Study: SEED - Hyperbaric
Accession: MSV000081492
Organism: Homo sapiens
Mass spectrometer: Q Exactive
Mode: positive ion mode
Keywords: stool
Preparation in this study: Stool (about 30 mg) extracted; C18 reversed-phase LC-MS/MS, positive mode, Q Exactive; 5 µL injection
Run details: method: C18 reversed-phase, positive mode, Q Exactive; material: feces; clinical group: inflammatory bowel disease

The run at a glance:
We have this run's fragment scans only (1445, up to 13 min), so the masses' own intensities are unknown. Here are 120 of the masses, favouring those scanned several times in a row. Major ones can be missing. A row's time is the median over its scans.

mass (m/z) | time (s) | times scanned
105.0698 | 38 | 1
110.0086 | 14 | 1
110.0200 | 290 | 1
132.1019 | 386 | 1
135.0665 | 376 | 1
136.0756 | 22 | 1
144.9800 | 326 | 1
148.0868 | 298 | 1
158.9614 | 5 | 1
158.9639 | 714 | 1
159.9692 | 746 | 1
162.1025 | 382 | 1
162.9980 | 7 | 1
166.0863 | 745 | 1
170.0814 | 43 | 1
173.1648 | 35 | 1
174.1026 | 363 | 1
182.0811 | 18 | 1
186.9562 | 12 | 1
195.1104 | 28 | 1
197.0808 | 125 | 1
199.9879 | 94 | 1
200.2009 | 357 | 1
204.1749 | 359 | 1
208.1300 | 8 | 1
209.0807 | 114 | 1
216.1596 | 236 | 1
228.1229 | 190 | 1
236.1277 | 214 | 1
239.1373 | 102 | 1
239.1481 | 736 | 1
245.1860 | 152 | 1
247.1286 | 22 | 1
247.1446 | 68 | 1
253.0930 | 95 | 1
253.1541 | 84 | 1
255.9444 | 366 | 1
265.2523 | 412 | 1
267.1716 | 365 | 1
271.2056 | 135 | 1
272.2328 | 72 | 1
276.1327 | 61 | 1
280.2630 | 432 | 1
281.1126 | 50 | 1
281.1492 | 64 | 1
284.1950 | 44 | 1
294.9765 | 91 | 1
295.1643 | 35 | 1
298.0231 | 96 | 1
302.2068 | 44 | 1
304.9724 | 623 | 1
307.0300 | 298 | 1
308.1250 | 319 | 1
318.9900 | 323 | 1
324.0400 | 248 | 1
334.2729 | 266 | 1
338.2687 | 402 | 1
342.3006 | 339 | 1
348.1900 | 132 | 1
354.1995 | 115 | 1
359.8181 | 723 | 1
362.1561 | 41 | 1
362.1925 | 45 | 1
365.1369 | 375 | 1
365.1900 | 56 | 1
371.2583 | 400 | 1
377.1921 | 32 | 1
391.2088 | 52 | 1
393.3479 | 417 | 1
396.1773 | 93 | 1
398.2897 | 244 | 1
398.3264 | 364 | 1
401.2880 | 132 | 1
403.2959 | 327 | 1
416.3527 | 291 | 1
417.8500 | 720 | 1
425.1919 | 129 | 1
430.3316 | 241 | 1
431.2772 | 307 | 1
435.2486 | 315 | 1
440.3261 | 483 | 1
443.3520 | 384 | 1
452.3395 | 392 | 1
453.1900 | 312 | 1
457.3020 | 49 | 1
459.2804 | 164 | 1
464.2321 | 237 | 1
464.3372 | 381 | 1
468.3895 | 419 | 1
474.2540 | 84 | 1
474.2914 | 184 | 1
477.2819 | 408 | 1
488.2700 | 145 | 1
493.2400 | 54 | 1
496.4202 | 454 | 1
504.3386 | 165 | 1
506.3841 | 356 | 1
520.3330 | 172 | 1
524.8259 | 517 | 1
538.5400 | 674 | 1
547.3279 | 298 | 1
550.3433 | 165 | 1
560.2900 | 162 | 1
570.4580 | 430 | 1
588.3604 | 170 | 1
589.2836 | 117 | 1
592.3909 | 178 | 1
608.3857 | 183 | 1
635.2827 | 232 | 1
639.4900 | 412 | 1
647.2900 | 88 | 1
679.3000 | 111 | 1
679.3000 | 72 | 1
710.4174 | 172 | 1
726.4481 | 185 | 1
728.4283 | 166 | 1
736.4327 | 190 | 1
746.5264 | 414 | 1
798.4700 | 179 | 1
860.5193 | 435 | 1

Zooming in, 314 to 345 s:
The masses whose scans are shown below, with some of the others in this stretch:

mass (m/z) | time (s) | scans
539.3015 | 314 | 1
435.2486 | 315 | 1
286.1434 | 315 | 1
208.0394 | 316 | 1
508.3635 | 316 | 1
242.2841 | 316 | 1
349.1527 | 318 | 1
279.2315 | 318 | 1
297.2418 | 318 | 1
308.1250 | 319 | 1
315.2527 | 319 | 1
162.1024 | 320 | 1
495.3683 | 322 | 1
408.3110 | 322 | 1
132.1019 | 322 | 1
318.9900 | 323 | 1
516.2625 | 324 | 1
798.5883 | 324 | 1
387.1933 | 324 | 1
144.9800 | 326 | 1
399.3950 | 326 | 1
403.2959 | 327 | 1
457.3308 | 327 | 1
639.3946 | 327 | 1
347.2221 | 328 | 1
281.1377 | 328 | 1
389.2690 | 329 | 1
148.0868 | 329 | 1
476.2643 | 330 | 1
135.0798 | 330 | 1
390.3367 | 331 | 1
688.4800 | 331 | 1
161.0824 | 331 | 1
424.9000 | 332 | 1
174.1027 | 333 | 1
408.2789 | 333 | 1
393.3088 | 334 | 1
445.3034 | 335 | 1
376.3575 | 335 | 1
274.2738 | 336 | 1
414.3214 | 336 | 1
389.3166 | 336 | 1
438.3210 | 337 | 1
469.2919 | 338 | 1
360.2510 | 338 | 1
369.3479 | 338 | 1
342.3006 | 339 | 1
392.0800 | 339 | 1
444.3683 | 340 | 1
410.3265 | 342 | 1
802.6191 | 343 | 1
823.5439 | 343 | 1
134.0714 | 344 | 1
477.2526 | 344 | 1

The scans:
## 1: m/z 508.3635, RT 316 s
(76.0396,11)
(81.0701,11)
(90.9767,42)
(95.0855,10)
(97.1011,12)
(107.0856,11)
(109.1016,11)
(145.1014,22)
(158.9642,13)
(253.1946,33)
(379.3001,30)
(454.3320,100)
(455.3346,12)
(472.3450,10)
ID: Likely formula C29H49NO6 ([M+H]+, ion C29H50NO6+).
Peaks:
- 454.3320 C29H44NO3+ loss of 3 H2O
- 379.3001 C27H39O+
- 253.1946 C19H25+
- 145.1014 C11H13+
- 109.1016 C8H13+
- 107.0856 C8H11+
- 97.1011 C7H13+
- 95.0855 C7H11+
- 81.0701 C6H9+
- 76.0396 C2H6NO2+
Structure candidates for C29H49NO6 [M+H]+, most likely first:
- CC(CCCC(C)C1CCC2C3C(O)CC4CC(O)CCC4(C)C3CC(O)C12C)C(=O)NCC(=O)O (in silico), p=0.12
- none of these, p=0.88

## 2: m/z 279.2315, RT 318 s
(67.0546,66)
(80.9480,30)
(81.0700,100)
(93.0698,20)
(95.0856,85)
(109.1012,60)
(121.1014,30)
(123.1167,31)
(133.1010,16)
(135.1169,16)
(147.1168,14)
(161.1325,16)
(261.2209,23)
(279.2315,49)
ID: The ion is C18H31O2+. Likely class: Fatty Acyls.
Peaks:
- 279.2315 C18H31O2+ (precursor)
- 261.2209 C18H29O+ loss of H2O
- 161.1325 C12H17+
- 147.1168 C11H15+
- 135.1169 C10H15+
- 133.1010 C10H13+
- 123.1167 C9H15+
- 121.1014 C9H13+
- 109.1012 C8H13+
- 95.0856 C7H11+
- 93.0698 C7H9+
- 81.0700 C6H9+
- 67.0546 C5H7+

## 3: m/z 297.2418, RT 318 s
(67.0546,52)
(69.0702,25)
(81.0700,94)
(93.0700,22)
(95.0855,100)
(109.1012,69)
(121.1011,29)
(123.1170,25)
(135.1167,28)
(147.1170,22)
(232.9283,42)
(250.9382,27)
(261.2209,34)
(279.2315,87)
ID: The ion is C18H33O3+.
Peaks:
- 279.2315 C18H31O2+ loss of H2O
- 261.2209 C18H29O+ loss of 2 H2O
- 147.1170 C11H15+
- 135.1167 C10H15+
- 123.1170 C9H15+
- 121.1011 C9H13+
- 109.1012 C8H13+
- 95.0855 C7H11+
- 93.0700 C7H9+
- 81.0700 C6H9+
- 69.0702 C5H9+
- 67.0546 C5H7+

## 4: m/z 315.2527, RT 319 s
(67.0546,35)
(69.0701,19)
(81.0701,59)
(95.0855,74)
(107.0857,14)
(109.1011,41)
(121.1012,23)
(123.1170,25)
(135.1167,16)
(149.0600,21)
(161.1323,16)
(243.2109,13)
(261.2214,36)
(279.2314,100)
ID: Likely formula C18H34O4 ([M+H]+, ion C18H35O4+).
Peaks:
- 279.2314 C18H31O2+ loss of 2 H2O
- 261.2214 C18H29O+ loss of 3 H2O
- 243.2109 C18H27+
- 161.1323 C12H17+
- 135.1167 C10H15+
- 123.1170 C9H15+
- 121.1012 C9H13+
- 109.1011 C8H13+
- 107.0857 C8H11+
- 95.0855 C7H11+
- 81.0701 C6H9+
- 69.0701 C5H9+
- 67.0546 C5H7+
Structure candidates for C18H34O4 [M+H]+, most likely first:
- 18-hydroxy-(9,10)-epoxy-octadecanoate, O=C(O)CCCCCCCC1OC1CCCCCCCCO, p=0.10
- none of these, p=0.90

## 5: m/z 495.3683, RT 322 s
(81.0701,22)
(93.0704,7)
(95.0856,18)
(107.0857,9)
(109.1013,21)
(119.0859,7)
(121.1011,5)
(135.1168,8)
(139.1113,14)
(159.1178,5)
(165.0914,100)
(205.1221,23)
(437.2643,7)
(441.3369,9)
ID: Likely formula C29H50O6 ([M+H]+, ion C29H51O6+). Likely class: Prenol lipids.
Peaks:
- 441.3369 C29H45O3+ loss of 3 H2O
- 205.1221 C13H17O2+
- 165.0914 C10H13O2+
- 159.1178 C12H15+
- 139.1113 C9H15O+
- 135.1168 C10H15+
- 121.1011 C9H13+
- 119.0859 C9H11+
- 109.1013 C8H13+
- 107.0857 C8H11+
- 95.0856 C7H11+
- 93.0704 C7H9+
- 81.0701 C6H9+

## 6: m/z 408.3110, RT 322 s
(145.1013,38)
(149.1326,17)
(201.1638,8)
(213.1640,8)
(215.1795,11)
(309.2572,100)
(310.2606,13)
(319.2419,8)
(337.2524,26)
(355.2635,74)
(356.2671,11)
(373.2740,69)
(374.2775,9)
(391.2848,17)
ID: C24H38O4, [M+NH4]+: 12-Ketolithocholic acid or an isomer (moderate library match). C12CCC(C(C)CCC(=O)O)C1(C)C(=O)CC1C2CCC2CC(O)CCC21C.
Peaks:
- 391.2848 C24H39O4+ loss of NH3
- 373.2740 C24H37O3+ loss of H2O + NH3
- 355.2635 C24H35O2+ loss of 2 H2O + NH3
- 337.2524 C24H33O+
- 309.2572 C23H33+
- 215.1795 C16H23+
- 213.1640 C16H21+
- 201.1638 C15H21+
- 149.1326 C11H17+
- 145.1013 C11H13+

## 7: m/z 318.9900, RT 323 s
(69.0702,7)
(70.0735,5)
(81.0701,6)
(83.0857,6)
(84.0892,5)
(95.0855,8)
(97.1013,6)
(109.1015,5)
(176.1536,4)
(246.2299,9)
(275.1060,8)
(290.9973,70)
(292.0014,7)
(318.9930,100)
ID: By mass alone: 109.1015 C8H13+, 97.1013 C7H13+, 95.0855 C7H11+, 83.0857 C6H11+, 81.0701 C6H9+, 69.0702 C5H9+.

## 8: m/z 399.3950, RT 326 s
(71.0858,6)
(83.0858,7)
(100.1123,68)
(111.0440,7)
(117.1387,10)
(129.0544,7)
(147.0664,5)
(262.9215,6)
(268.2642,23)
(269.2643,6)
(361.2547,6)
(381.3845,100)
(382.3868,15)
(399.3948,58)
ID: Likely formula C24H50N2O2 ([M+H]+, ion C24H51N2O2+). Likely class: Fatty Acyls.
Peaks:
- 399.3948 C24H51N2O2+ (precursor)
- 381.3845 C24H49N2O+ loss of H2O
- 268.2642 C17H34NO+
- 117.1387 C6H17N2+
- 111.0440 C6H7O2+
- 100.1123 C6H14N+
- 83.0858 C6H11+
- 71.0858 C5H11+

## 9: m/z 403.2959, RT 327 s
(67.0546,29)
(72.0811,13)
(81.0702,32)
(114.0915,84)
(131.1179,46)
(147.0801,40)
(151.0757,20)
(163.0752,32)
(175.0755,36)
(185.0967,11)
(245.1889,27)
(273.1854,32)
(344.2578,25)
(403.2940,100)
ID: Tentative composition C24H39N2O3+.
Peaks:
- 403.2940 C24H39N2O3+ (precursor)
- 344.2578 C22H34NO2+ loss of C2H5NO
- 273.1854 C18H25O2+
- 245.1889 C17H25O+
- 185.0967 C13H13O+
- 175.0755 C11H11O2+
- 163.0752 C10H11O2+
- 151.0757 C9H11O2+
- 147.0801 C10H11O+
- 131.1179 C6H15N2O+
- 114.0915 C6H12NO+
- 81.0702 C6H9+
- 72.0811 C4H10N+
- 67.0546 C5H7+

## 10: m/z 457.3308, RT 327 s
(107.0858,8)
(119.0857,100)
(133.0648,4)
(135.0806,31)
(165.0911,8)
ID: Tentative composition C29H45O4+.
Peaks:
- 165.0911 C10H13O2+
- 135.0806 C9H11O+
- 133.0648 C9H9O+
- 119.0857 C9H11+
- 107.0858 C8H11+

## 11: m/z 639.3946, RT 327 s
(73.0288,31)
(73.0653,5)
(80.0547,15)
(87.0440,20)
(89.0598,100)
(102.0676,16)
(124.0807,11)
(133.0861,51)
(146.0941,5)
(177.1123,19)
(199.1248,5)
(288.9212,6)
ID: By mass alone: 133.0861 C6H13O3+, 89.0598 C4H9O2+, 87.0440 C4H7O2+, 73.0653 C4H9O+, 73.0288 C3H5O2+.

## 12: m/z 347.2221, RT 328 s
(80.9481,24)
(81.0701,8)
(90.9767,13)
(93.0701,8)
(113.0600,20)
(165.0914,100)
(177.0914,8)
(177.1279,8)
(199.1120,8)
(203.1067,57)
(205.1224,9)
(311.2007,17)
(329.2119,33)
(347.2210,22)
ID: Likely formula C21H30O4 ([M+H]+, ion C21H31O4+).
Peaks:
- 347.2210 C21H31O4+ (precursor)
- 329.2119 C21H29O3+ loss of H2O
- 311.2007 C21H27O2+ loss of 2 H2O
- 205.1224 C13H17O2+
- 203.1067 C13H15O2+
- 199.1120 C14H15O+
- 177.1279 C12H17O+
- 177.0914 C11H13O2+
- 165.0914 C10H13O2+
- 113.0600 C6H9O2+
- 93.0701 C7H9+
- 81.0701 C6H9+
Structure candidates for C21H30O4 [M+H]+, most likely first:
- Cc1c(C)c2c(c(C)c1O)C=CC(C)(CCCC(C)CCC(=O)O)O2 (in silico), p=0.13
- none of these, p=0.87

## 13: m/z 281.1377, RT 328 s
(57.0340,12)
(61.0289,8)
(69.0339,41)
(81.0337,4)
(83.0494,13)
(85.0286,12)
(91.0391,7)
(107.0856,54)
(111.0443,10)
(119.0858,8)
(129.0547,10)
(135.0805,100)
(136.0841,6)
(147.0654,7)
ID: The ion is C15H21O5+.
Peaks:
- 147.0654 C6H11O4+
- 135.0805 C9H11O+
- 129.0547 C6H9O3+
- 119.0858 C9H11+
- 111.0443 C6H7O2+
- 107.0856 C8H11+
- 91.0391 C3H7O3+
- 85.0286 C4H5O2+
- 83.0494 C5H7O+
- 81.0337 C5H5O+
- 69.0339 C4H5O+
- 61.0289 C2H5O2+
- 57.0340 C3H5O+
Structure candidates for C15H22O6 [M+H-H2O]+, most likely first:
- Cc1ccc(C2OC(CO)C(O)C(C(O)CO)O2)cc1C, p=0.27
- Cc1ccc(C2OCC(O)C(C(O)C(O)CO)O2)cc1C, p=0.09
- Cc1ccc(C2OCC(O)C(C(O)C(O)CO)O2)c(C)c1, p=0.07
- none of these, p=0.57

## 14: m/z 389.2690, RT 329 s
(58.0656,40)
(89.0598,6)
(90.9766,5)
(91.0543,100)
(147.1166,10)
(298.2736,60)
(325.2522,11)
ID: Likely formula C24H36O4 ([M+H]+, ion C24H37O4+).
Peaks:
- 325.2522 C23H33O+ loss of CH2O2 + H2O
- 147.1166 C11H15+
- 91.0543 C7H7+
Structure candidates for C24H36O4 [M+H]+, most likely first:
- 3,12-Diketocholanic acid, CC(CCC(=O)O)C1CCC2C3CCC4CC(=O)CCC4(C)C3CC(=O)C12C, p=0.22
- 3,6-Diketocholanic acid, CC(CCC(=O)O)C1CCC2C3CC(=O)C4CC(=O)CCC4(C)C3CCC12C, p=0.07
- 3,7-Diketocholanic acid, CC(CCC(=O)O)C1CCC2C3C(=O)CC4CC(=O)CCC4(C)C3CCC12C, p=0.04
- CC1(CCCCCCCCCCc2ccccc2)CC2(C)OC(=O)CC2OO1, p=0.03
- none of these, p=0.64

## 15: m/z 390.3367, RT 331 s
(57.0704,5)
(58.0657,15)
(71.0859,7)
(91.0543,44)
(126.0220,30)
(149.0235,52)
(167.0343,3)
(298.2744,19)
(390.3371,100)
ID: Likely formula C25H44NO2 ([M]+, ion C25H44NO2+). Likely class: Benzene and substituted derivatives.
Peaks:
- 390.3371 C25H44NO2+ (precursor)
- 298.2744 C18H36NO2+ loss of C7H8
- 91.0543 C7H7+
- 71.0859 C5H11+
- 58.0657 C3H8N+
- 57.0704 C4H9+
Structure candidates for C25H44NO2 [M]+, most likely first:
- C[N+](C)(CCCCCCCCCCCCCCCC(=O)O)Cc1ccccc1 (in silico), p=0.17
- COC(=O)CCCCCCCCCCCCCC[N+](C)(C)Cc1ccccc1 (in silico), p=0.04
- none of these, p=0.79

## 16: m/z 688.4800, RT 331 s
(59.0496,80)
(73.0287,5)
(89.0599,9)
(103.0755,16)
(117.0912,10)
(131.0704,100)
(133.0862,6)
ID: [M+NH4]+ of C33H66O13; best candidate, uncertain: CC(O)COC(C)COC(C)COC(C)COC(C)COC(C)COC(C)COC(C)COC(C)COC(C)COCCC(=O)O.
Peaks:
- 133.0862 C6H13O3+
- 131.0704 C6H11O3+
- 117.0912 C6H13O2+
- 103.0755 C5H11O2+
- 89.0599 C4H9O2+
- 73.0287 C3H5O2+
- 59.0496 C3H7O+
Structure candidates for C33H66O13 [M+NH4]+, most likely first:
- CC(O)COC(C)COC(C)COC(C)COC(C)COC(C)COC(C)COC(C)COC(C)COC(C)COCCC(=O)O, p=0.67
- none of these, p=0.33

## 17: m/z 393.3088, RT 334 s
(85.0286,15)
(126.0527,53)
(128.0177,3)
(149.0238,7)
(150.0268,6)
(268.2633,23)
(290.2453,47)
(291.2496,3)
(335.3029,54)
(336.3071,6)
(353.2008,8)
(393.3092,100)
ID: Likely Myristamidopropyl betaine, CCCCCCCCCCCCCC(=O)NCCC[N+](C)(C)CC(=O)[O-] or a close isomer (C21H42N2O3, [M+Na]+). Likely class: Carboxylic acids and derivatives.
Peaks:
- 393.3092 C21H42N2NaO3+ (precursor)
- 335.3029 C19H40N2NaO+ loss of C2H2O2
- 290.2453 C17H33NNaO+
- 268.2633 C17H34NO+
- 126.0527 C4H9NNaO2+
- 85.0286 C4H5O2+

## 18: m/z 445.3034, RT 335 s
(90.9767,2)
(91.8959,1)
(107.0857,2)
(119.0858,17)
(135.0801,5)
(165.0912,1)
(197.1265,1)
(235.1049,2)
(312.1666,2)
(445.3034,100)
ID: By mass alone: 119.0858 C9H11+, 107.0857 C8H11+.

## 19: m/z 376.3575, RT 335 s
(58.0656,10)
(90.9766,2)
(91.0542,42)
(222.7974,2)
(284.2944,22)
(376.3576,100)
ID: Likely formula C25H46NO ([M]+, ion C25H46NO+). Likely class: Benzene and substituted derivatives.
Peaks:
- 376.3576 C25H46NO+ (precursor)
- 284.2944 C18H38NO+ loss of C7H8
- 91.0542 C7H7+
- 58.0656 C3H8N+
Structure candidates for C25H46NO [M]+, most likely first:
- C[N+](C)(CCCCCCCCCCCCCCCCO)Cc1ccccc1 (in silico), p=0.18
- none of these, p=0.82

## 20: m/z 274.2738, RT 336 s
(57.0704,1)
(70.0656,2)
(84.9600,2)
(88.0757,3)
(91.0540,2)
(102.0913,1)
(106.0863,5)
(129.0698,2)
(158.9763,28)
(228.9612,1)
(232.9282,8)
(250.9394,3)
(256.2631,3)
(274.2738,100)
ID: The ion is C16H36NO2+.

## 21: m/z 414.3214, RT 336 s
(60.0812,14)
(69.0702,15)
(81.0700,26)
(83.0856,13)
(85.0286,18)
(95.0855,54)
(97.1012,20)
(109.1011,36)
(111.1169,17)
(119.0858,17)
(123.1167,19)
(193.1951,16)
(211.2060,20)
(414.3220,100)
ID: The ion is C23H44NO5+.
Peaks:
- 414.3220 C23H44NO5+ (precursor)
- 211.2060 C14H27O+
- 193.1951 C14H25+
- 123.1167 C9H15+
- 119.0858 C9H11+
- 111.1169 C8H15+
- 109.1011 C8H13+
- 97.1012 C7H13+
- 95.0855 C7H11+
- 85.0286 C4H5O2+
- 83.0856 C6H11+
- 81.0700 C6H9+
- 69.0702 C5H9+
- 60.0812 C3H10N+

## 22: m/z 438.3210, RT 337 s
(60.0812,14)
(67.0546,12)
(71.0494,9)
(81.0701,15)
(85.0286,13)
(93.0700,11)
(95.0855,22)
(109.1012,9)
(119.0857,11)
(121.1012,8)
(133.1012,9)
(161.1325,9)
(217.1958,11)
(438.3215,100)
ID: Fragments are those of a acylcarnitine. Mass fits CAR 18:3;O, C25H43NO5, as [M+H]+. The places of the oxygens and of any double bond are not determined.
Peaks:
- 438.3215 C25H44NO5+ (precursor)
- 217.1958 C16H25+
- 161.1325 C12H17+
- 133.1012 C10H13+
- 121.1012 C9H13+
- 119.0857 C9H11+
- 109.1012 C8H13+
- 95.0855 C7H11+
- 93.0700 C7H9+
- 85.0286 C4H5O2+
- 81.0701 C6H9+
- 71.0494 C4H7O+
- 67.0546 C5H7+
- 60.0812 C3H10N+

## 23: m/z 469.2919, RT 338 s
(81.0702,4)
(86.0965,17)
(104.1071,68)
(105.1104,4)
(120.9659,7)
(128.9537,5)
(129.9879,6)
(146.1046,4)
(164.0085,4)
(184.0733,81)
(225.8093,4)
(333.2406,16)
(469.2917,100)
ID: By mass alone: 104.1071 C5H14NO+, 86.0965 C5H12N+.

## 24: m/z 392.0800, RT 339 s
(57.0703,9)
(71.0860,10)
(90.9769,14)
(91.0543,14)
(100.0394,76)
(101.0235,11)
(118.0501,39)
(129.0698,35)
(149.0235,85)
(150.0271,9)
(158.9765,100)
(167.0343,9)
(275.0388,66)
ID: Likely formula C20H19Cl2NO3 ([M+H]+, ion C20H20Cl2NO3+). Likely class: Benzene and substituted derivatives.
Peaks:
- 275.0388 C16H13Cl2+
- 158.9765 C7H5Cl2+
- 149.0235 C8H5O3+
- 129.0698 C10H9+
- 118.0501 C4H8NO3+
- 101.0235 C4H5O3+
- 100.0394 C4H6NO2+
- 91.0543 C7H7+
- 71.0860 C5H11+
- 57.0703 C4H9+
Structure candidates for C20H19Cl2NO3 [M+H]+, most likely first:
- O=C(O)CCC(=O)NC1CCC(c2ccc(Cl)c(Cl)c2)c2ccccc21 (in silico), p=0.21
- none of these, p=0.79

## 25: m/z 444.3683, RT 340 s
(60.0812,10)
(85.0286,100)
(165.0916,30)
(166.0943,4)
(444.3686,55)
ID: Fragments are those of a acylcarnitine. Mass fits CAR 18:0;O, C25H49NO5, as [M+H]+. The places of the oxygens and of any double bond are not determined.
Peaks:
- 444.3686 C25H50NO5+ (precursor)
- 165.0916 C10H13O2+
- 85.0286 C4H5O2+
- 60.0812 C3H10N+

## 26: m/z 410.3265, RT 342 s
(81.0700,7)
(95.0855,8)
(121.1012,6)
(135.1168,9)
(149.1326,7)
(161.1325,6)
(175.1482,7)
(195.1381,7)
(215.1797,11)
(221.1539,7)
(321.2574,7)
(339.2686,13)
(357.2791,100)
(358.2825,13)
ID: Putatively Deoxycholic acid (C24H40O4, [M+NH4]+): C1CC(C(C)CCC(=O)O)C2(C)C(O)CC3C(CCC4CC(O)CCC43C)C12 The isomer ChenoDeoxyCholic acid (CC(CCC(=O)O)C1CCC2C3C(O)CC4CC(O)CCC4(C)C3CCC12C) fits about as well.
Peaks:
- 357.2791 C24H37O2+ loss of 2 H2O + NH3
- 339.2686 C24H35O+
- 321.2574 C24H33+
- 221.1539 C14H21O2+
- 215.1797 C16H23+
- 195.1381 C12H19O2+
- 175.1482 C13H19+
- 161.1325 C12H17+
- 149.1326 C11H17+
- 135.1168 C10H15+
- 121.1012 C9H13+
- 95.0855 C7H11+
- 81.0700 C6H9+

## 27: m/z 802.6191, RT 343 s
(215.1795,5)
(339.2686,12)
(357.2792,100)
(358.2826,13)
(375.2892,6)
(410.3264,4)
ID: Comes out with scan 26, and together they fit one molecule, C24H40O4, as [M+NH4]+ there and [2M+NH4]+ here. The ion is then C48H84NO8+.
Peaks:
- 410.3264 C24H44NO4+
- 375.2892 C24H39O3+
- 357.2792 C24H37O2+
- 339.2686 C24H35O+
- 215.1795 C16H23+

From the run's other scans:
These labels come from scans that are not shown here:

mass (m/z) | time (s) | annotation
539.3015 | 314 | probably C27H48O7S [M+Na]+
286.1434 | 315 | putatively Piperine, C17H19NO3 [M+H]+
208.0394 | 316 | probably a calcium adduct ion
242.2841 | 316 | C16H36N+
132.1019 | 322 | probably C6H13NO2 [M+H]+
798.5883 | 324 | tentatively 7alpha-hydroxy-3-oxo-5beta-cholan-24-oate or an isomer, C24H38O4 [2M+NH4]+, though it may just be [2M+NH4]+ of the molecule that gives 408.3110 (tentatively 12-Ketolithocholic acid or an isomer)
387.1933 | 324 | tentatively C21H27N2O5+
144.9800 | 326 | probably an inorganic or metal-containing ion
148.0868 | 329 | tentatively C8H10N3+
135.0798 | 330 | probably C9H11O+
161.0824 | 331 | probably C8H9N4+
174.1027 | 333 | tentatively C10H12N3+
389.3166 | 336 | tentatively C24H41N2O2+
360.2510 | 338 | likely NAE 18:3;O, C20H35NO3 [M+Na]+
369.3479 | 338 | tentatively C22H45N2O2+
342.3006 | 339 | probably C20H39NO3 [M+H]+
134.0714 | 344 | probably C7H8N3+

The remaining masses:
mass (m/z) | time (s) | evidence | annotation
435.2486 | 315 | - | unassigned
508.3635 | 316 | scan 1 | probably C29H49NO6 [M+H]+
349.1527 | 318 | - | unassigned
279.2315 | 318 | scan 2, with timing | probably [M+H-2H2O]+ of the molecule that gives 315.2527 (C18H34O4)
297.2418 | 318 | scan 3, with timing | probably [M+H-H2O]+ of the molecule that gives 315.2527 (C18H34O4)
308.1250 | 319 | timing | probably [M+Na]+ of the molecule that gives 286.1434 (putatively Piperine)
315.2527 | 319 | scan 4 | probably C18H34O4 [M+H]+
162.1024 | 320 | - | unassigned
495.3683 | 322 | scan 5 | probably C29H50O6 [M+H]+
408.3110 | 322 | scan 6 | tentatively 12-Ketolithocholic acid or an isomer, C24H38O4 [M+NH4]+
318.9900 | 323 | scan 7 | unassigned
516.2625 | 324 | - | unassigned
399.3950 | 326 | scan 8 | probably C24H50N2O2 [M+H]+
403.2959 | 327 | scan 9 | tentatively C24H39N2O3+
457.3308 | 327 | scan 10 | tentatively C29H45O4+
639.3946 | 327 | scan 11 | unassigned
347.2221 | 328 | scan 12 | probably C21H30O4 [M+H]+
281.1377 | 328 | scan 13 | C15H21O5+
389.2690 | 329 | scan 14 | probably C24H36O4 [M+H]+
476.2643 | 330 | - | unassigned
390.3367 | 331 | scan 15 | probably C25H44NO2 [M]+
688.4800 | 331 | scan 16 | tentatively CC(O)COC(C)COC(C)COC(C)COC(C)COC(C)COC(C)COC(C)COC(C)COC(C)COCCC(=O)O, C33H66O13 [M+NH4]+, usually a lab contaminant
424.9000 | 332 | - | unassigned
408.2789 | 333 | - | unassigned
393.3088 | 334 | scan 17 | likely Myristamidopropyl betaine or an isomer, C21H42N2O3 [M+Na]+, usually a lab contaminant
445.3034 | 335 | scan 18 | unassigned
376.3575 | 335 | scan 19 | probably C25H46NO [M]+
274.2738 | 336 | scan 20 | probably C16H36NO2+
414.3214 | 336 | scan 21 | C23H44NO5+
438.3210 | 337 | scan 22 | CAR 18:3;O, C25H43NO5 [M+H]+
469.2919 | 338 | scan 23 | unassigned
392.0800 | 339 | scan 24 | probably C20H19Cl2NO3 [M+H]+
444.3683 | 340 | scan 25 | CAR 18:0;O, C25H49NO5 [M+H]+
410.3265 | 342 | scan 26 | putatively Deoxycholic acid or an isomer, C24H40O4 [M+NH4]+
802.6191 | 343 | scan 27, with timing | probably [2M+NH4]+ of the molecule that gives 410.3265 (putatively Deoxycholic acid or an isomer)
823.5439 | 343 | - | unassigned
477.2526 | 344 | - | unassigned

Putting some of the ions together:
- At 315 s, 2 masses probably come from one molecule, putatively Piperine (C17H19NO3): 286.1434 [M+H]+ and 308.1250 [M+Na]+.
- At 319 s, 3 masses probably come from one molecule, C18H34O4: 315.2527 [M+H]+, 297.2418 [M+H-H2O]+ and 279.2315 [M+H-2H2O]+.
- At 342 s, 2 masses probably come from one molecule, putatively Deoxycholic acid or an isomer (C24H40O4): 410.3265 [M+NH4]+ and 802.6191 [2M+NH4]+.